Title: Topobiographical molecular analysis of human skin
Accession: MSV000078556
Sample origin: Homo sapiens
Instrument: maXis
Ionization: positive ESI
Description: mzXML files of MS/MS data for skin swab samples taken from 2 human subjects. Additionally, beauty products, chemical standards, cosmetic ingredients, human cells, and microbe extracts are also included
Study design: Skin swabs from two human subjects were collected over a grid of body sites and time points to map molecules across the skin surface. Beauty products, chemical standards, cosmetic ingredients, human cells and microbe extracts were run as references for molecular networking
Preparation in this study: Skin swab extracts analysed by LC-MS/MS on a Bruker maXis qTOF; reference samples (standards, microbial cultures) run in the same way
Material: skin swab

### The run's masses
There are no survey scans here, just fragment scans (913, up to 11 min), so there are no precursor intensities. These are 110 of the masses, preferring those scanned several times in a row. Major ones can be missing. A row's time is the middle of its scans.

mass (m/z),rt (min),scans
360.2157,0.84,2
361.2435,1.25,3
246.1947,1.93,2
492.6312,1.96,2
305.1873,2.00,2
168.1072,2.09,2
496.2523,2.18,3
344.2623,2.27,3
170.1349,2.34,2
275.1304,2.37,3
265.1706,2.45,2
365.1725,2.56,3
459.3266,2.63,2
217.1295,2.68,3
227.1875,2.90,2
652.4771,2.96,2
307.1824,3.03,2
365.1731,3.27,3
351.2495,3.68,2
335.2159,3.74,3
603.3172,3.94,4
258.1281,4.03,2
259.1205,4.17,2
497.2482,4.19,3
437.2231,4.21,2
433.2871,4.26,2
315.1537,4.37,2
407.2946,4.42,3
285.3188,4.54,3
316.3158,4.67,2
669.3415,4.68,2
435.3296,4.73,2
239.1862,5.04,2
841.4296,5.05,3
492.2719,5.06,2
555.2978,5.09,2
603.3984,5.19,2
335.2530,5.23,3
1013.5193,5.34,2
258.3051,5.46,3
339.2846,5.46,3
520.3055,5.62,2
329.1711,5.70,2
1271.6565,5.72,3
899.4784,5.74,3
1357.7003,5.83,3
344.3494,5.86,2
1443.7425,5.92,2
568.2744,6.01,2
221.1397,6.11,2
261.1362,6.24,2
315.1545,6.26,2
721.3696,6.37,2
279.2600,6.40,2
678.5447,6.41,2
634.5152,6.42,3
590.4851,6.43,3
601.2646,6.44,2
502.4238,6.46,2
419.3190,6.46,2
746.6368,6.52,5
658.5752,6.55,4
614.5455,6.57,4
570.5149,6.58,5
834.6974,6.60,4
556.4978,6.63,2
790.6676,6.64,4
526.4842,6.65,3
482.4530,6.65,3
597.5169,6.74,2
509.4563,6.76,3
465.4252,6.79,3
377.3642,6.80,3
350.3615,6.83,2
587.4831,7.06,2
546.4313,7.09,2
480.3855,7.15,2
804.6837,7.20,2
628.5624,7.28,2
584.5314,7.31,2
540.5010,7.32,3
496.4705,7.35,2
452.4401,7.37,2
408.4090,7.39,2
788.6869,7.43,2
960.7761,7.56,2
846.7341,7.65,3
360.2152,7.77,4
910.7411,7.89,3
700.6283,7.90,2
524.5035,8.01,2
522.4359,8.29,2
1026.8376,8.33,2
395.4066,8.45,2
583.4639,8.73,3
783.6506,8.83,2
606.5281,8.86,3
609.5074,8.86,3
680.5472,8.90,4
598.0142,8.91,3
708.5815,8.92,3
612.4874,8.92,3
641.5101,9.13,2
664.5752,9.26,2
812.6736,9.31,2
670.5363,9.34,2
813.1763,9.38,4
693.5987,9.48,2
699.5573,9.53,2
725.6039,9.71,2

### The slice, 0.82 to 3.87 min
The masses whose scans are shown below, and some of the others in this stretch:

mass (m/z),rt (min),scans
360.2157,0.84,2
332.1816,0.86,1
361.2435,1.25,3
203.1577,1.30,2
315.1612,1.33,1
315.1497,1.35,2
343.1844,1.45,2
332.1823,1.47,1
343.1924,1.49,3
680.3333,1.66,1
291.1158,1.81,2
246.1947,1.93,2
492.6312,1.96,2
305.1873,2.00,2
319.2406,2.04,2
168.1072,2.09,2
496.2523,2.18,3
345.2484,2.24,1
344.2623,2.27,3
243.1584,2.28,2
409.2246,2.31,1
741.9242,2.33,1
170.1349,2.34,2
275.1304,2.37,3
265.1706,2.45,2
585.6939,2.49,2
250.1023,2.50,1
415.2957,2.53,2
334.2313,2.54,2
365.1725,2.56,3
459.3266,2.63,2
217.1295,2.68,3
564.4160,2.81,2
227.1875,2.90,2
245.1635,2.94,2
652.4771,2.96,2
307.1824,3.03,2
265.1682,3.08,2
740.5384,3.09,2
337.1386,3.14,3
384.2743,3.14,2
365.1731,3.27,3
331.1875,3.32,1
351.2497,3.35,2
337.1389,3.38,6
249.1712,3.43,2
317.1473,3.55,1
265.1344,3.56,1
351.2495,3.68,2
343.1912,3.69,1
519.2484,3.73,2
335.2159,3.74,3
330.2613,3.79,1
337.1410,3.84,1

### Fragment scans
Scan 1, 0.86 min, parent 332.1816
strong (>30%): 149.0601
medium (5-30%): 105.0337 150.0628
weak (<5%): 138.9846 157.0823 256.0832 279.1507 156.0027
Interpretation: Ion formula probably C19H26NO4+. A better scan would help confirm this.
Peaks:
m/z 105.0337 C7H5O+
m/z 149.0601 C9H9O2+

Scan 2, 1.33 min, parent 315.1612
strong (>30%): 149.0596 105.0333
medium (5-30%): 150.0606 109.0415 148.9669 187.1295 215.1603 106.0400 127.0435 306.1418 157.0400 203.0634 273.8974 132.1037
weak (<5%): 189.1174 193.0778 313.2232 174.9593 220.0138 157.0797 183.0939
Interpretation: Ion formula probably C19H23O4+. A better scan would help confirm this.
Possible structures for C19H22O4 [M+H]+ (probability):
2-(4-butoxyphenoxy)ethyl benzoate, CCCCOc1ccc(OCCOC(=O)c2ccccc2)cc1 (8%)
2-[1-(4-ethylphenoxy)ethoxy]ethyl benzoate, CCc1ccc(OC(C)OCCOC(=O)c2ccccc2)cc1 (3%)
2-[2-(1-phenylethoxy)ethoxy]ethyl benzoate, CC(OCCOCCOC(=O)c1ccccc1)c1ccccc1 (3%)
none of these (86%)
Peaks:
m/z 105.0333 C7H5O+
m/z 149.0596 C9H9O2+

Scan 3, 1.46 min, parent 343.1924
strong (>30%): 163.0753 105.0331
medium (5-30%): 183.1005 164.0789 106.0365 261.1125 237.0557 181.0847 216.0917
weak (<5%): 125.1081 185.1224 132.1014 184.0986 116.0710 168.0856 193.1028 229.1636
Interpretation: Ion formula probably C21H27O4+. A better scan would help confirm this.
Peaks:
m/z 105.0331 C7H5O+
m/z 163.0753 C10H11O2+
m/z 181.0847 C10H13O3+
m/z 183.1005 C10H15O3+
m/z 261.1125 C15H17O4+ (C6H10 lost)

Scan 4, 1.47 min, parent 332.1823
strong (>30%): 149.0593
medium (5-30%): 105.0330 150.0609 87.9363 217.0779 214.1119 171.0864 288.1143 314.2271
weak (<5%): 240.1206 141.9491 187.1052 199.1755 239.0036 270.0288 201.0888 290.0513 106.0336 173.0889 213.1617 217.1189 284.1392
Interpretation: Ion formula probably C19H26NO4+. A better scan would help confirm this.
Peaks:
m/z 105.0330 C7H5O+
m/z 149.0593 C9H9O2+
m/z 201.0888 C13H13O2+
m/z 213.1617 C16H21+
m/z 217.1189 C14H17O2+
m/z 240.1206 C12H18NO4+ (C7H8 lost)

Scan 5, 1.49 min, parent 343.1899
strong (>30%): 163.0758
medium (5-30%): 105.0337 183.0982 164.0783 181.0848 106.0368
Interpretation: Ion formula probably C21H27O4+. A better scan would help confirm this.
Peaks:
m/z 105.0337 C7H5O+
m/z 163.0758 C10H11O2+
m/z 181.0848 C10H13O3+

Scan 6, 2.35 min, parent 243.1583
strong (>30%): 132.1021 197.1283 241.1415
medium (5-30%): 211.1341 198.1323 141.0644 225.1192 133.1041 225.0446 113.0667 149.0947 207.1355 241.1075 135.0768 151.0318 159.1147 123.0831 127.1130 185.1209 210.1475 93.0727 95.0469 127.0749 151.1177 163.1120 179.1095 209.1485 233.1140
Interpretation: Ion formula probably C13H23O4+. This ion alone may not settle the call. Some main peaks are unassigned, so the spectrum may be mixed.

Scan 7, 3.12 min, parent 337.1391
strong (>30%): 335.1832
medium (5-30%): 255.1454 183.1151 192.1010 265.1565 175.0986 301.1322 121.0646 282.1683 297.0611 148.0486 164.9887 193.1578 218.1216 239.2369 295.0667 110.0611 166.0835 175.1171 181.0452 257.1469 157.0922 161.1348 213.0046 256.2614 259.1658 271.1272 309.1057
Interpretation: Ion formula probably C19H22NaO4+. This ion alone may not settle the call.

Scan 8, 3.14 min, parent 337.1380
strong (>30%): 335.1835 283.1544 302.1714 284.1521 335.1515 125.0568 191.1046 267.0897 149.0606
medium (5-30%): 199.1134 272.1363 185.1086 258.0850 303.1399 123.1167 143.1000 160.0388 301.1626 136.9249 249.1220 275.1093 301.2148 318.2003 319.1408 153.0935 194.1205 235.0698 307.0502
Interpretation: Ion formula probably C19H22NaO4+. This ion alone may not settle the call.

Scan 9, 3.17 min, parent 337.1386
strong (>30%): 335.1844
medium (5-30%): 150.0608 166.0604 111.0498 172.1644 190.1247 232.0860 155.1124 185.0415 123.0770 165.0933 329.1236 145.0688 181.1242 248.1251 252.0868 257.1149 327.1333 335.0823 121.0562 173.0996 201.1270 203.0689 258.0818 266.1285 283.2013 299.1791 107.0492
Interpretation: Ion formula probably C19H22NaO4+. This ion alone may not settle the call.

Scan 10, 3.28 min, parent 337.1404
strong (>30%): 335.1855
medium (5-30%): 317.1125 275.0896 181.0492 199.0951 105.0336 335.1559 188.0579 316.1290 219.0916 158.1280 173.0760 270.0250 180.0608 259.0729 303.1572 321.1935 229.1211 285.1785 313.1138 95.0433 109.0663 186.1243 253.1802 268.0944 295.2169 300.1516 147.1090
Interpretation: Ion formula probably C19H22NaO4+. This ion alone may not settle the call.

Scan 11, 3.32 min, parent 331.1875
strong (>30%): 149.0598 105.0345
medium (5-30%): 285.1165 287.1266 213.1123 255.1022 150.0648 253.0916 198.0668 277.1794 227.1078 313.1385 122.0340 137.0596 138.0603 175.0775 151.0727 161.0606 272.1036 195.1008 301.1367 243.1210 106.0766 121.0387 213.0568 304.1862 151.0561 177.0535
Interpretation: Ion formula probably C20H27O4+. A better scan would help confirm this.
Peaks:
m/z 105.0345 C7H5O+
m/z 137.0596 C8H9O2+
m/z 149.0598 C9H9O2+
m/z 151.0727 C9H11O2+
m/z 161.0606 C10H9O2+
m/z 177.0535 C10H9O3+
m/z 195.1008 C11H15O3+
m/z 213.1123 C11H17O4+
m/z 227.1078 C15H15O2+
m/z 277.1794 C17H25O3+ (C3H2O lost)
m/z 287.1266 C17H19O4+ (C3H8 lost)

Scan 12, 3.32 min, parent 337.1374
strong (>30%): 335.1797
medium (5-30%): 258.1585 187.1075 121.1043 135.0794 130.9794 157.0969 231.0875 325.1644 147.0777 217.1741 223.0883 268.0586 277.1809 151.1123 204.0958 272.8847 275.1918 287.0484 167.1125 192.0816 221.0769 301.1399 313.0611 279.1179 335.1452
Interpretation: Ion formula C19H22NaO4+; adduct and structure open. This ion alone may not settle the call.

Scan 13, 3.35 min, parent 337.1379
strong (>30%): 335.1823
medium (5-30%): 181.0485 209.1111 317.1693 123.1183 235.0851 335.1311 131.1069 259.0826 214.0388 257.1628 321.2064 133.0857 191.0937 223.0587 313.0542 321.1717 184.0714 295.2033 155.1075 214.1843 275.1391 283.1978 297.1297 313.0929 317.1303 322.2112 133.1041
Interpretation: Ion formula probably C19H22NaO4+. This ion alone may not settle the call.

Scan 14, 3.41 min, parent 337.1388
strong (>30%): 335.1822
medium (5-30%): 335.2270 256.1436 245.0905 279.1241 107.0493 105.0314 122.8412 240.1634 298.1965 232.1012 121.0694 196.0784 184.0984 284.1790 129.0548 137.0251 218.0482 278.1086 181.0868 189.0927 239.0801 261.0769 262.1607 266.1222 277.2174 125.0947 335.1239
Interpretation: Ion formula probably C19H22NaO4+. This ion alone may not settle the call.

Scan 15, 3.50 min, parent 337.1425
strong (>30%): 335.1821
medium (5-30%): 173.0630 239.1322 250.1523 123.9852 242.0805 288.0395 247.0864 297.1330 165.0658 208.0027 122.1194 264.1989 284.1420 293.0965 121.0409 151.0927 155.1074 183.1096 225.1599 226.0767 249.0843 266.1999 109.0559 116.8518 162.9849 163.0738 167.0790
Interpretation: Ion formula probably C19H22NaO4+. This ion alone may not settle the call.

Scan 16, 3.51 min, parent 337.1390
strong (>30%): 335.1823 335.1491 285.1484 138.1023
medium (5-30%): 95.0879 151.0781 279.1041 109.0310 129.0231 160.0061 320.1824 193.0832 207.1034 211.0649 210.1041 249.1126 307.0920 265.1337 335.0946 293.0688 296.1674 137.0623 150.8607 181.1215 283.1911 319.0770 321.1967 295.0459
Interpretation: Ion formula probably C19H22NaO4+. This ion alone may not settle the call.

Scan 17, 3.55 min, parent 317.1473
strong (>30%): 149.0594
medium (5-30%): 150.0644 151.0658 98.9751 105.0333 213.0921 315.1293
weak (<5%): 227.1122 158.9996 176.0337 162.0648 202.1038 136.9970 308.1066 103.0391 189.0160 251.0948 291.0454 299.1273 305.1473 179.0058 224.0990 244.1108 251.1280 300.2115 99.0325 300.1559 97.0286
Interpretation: Ion formula probably C17H21N2O4+. A better scan would help confirm this.
Peaks:
m/z 103.0391 C4H7O3+
m/z 105.0333 C7H5O+
m/z 149.0594 C9H9O2+
m/z 176.0337 C9H6NO3+
m/z 202.1038 C9H16NO4+
m/z 213.0921 C14H13O2+

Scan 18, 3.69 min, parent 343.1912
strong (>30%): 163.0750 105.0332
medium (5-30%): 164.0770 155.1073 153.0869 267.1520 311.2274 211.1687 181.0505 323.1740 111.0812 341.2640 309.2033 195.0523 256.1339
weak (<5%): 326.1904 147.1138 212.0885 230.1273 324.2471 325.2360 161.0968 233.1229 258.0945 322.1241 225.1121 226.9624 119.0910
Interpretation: Ion formula probably C21H27O4+.
Peaks:
m/z 105.0332 C7H5O+
m/z 111.0812 C7H11O+
m/z 155.1073 C9H15O2+
m/z 161.0968 C11H13O+
m/z 163.0750 C10H11O2+
m/z 181.0505 C9H9O4+
m/z 211.1687 C13H23O2+
m/z 225.1121 C12H17O4+

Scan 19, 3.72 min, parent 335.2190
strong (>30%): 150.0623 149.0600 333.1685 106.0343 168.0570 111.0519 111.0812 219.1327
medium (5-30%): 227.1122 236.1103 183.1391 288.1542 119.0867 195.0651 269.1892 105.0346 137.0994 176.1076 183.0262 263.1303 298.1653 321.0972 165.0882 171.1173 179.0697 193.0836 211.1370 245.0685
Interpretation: Ion formula probably C20H31O4+. A better scan would help confirm this.

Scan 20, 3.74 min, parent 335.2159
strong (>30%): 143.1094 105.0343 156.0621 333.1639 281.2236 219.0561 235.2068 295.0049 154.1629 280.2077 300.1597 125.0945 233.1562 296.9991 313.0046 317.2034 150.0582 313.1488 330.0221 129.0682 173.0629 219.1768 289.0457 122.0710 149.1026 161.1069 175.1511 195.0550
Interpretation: Ion formula probably C18H32NaO4+. This ion alone may not settle the call. Some main peaks are unassigned, so the spectrum may be mixed.

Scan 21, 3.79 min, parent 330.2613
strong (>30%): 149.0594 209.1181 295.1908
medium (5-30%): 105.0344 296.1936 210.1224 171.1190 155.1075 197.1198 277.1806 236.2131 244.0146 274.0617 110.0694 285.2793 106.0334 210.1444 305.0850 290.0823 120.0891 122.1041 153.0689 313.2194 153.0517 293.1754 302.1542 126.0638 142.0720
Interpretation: Ion formula probably C18H36NO4+. A better scan would help confirm this.
Peaks:
m/z 105.0344 C7H5O+
m/z 149.0594 C9H9O2+
m/z 155.1075 C9H15O2+

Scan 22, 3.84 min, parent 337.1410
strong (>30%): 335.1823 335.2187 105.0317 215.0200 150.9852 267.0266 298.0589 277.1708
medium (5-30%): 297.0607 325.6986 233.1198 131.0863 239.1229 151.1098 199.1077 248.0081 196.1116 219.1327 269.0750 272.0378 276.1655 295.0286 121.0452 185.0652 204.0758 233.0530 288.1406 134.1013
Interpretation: Ion formula probably C19H22NaO4+. This ion alone may not settle the call.

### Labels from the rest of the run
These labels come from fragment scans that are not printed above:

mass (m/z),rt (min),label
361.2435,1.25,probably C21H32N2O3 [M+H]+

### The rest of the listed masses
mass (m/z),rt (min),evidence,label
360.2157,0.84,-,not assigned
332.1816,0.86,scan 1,tentatively C19H26NO4+
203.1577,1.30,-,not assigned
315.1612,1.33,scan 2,tentatively C19H23O4+
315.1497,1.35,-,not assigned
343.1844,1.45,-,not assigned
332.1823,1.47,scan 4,tentatively C19H26NO4+
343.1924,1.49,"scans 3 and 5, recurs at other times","tentatively C21H27O4+ (perhaps background, or a peak's tail)"
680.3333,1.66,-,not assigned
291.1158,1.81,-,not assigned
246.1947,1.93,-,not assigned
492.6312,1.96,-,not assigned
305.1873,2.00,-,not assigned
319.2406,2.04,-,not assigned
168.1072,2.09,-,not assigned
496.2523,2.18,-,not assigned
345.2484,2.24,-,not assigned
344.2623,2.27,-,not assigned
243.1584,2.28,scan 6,tentatively C13H23O4+ (the spectrum may be mixed)
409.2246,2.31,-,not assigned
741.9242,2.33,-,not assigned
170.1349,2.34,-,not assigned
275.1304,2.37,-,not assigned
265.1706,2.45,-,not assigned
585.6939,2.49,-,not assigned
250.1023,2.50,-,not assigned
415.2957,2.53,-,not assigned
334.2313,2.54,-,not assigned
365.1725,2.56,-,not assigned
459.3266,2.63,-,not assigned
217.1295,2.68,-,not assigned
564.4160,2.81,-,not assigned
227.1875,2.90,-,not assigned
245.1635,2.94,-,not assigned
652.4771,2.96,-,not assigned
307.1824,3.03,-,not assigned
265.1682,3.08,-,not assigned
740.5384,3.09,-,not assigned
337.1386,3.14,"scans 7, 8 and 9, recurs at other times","tentatively C19H22NaO4+ (perhaps background, or a peak's tail)"
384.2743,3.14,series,"probably a PEG-type polymer or detergent, in a series with steps of C2H4O"
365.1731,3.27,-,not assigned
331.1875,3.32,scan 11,tentatively C20H27O4+
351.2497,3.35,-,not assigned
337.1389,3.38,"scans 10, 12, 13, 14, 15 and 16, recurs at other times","tentatively C19H22NaO4+ (perhaps background, or a peak's tail)"
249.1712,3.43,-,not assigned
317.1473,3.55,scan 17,tentatively C17H21N2O4+
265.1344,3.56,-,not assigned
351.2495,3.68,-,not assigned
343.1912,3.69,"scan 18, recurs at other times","tentatively C21H27O4+ (perhaps background, or a peak's tail)"
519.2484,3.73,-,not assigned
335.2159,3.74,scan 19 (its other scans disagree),tentatively C20H31O4+
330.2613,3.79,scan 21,tentatively C18H36NO4+
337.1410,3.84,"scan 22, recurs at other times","tentatively C19H22NaO4+ (perhaps background, or a peak's tail)"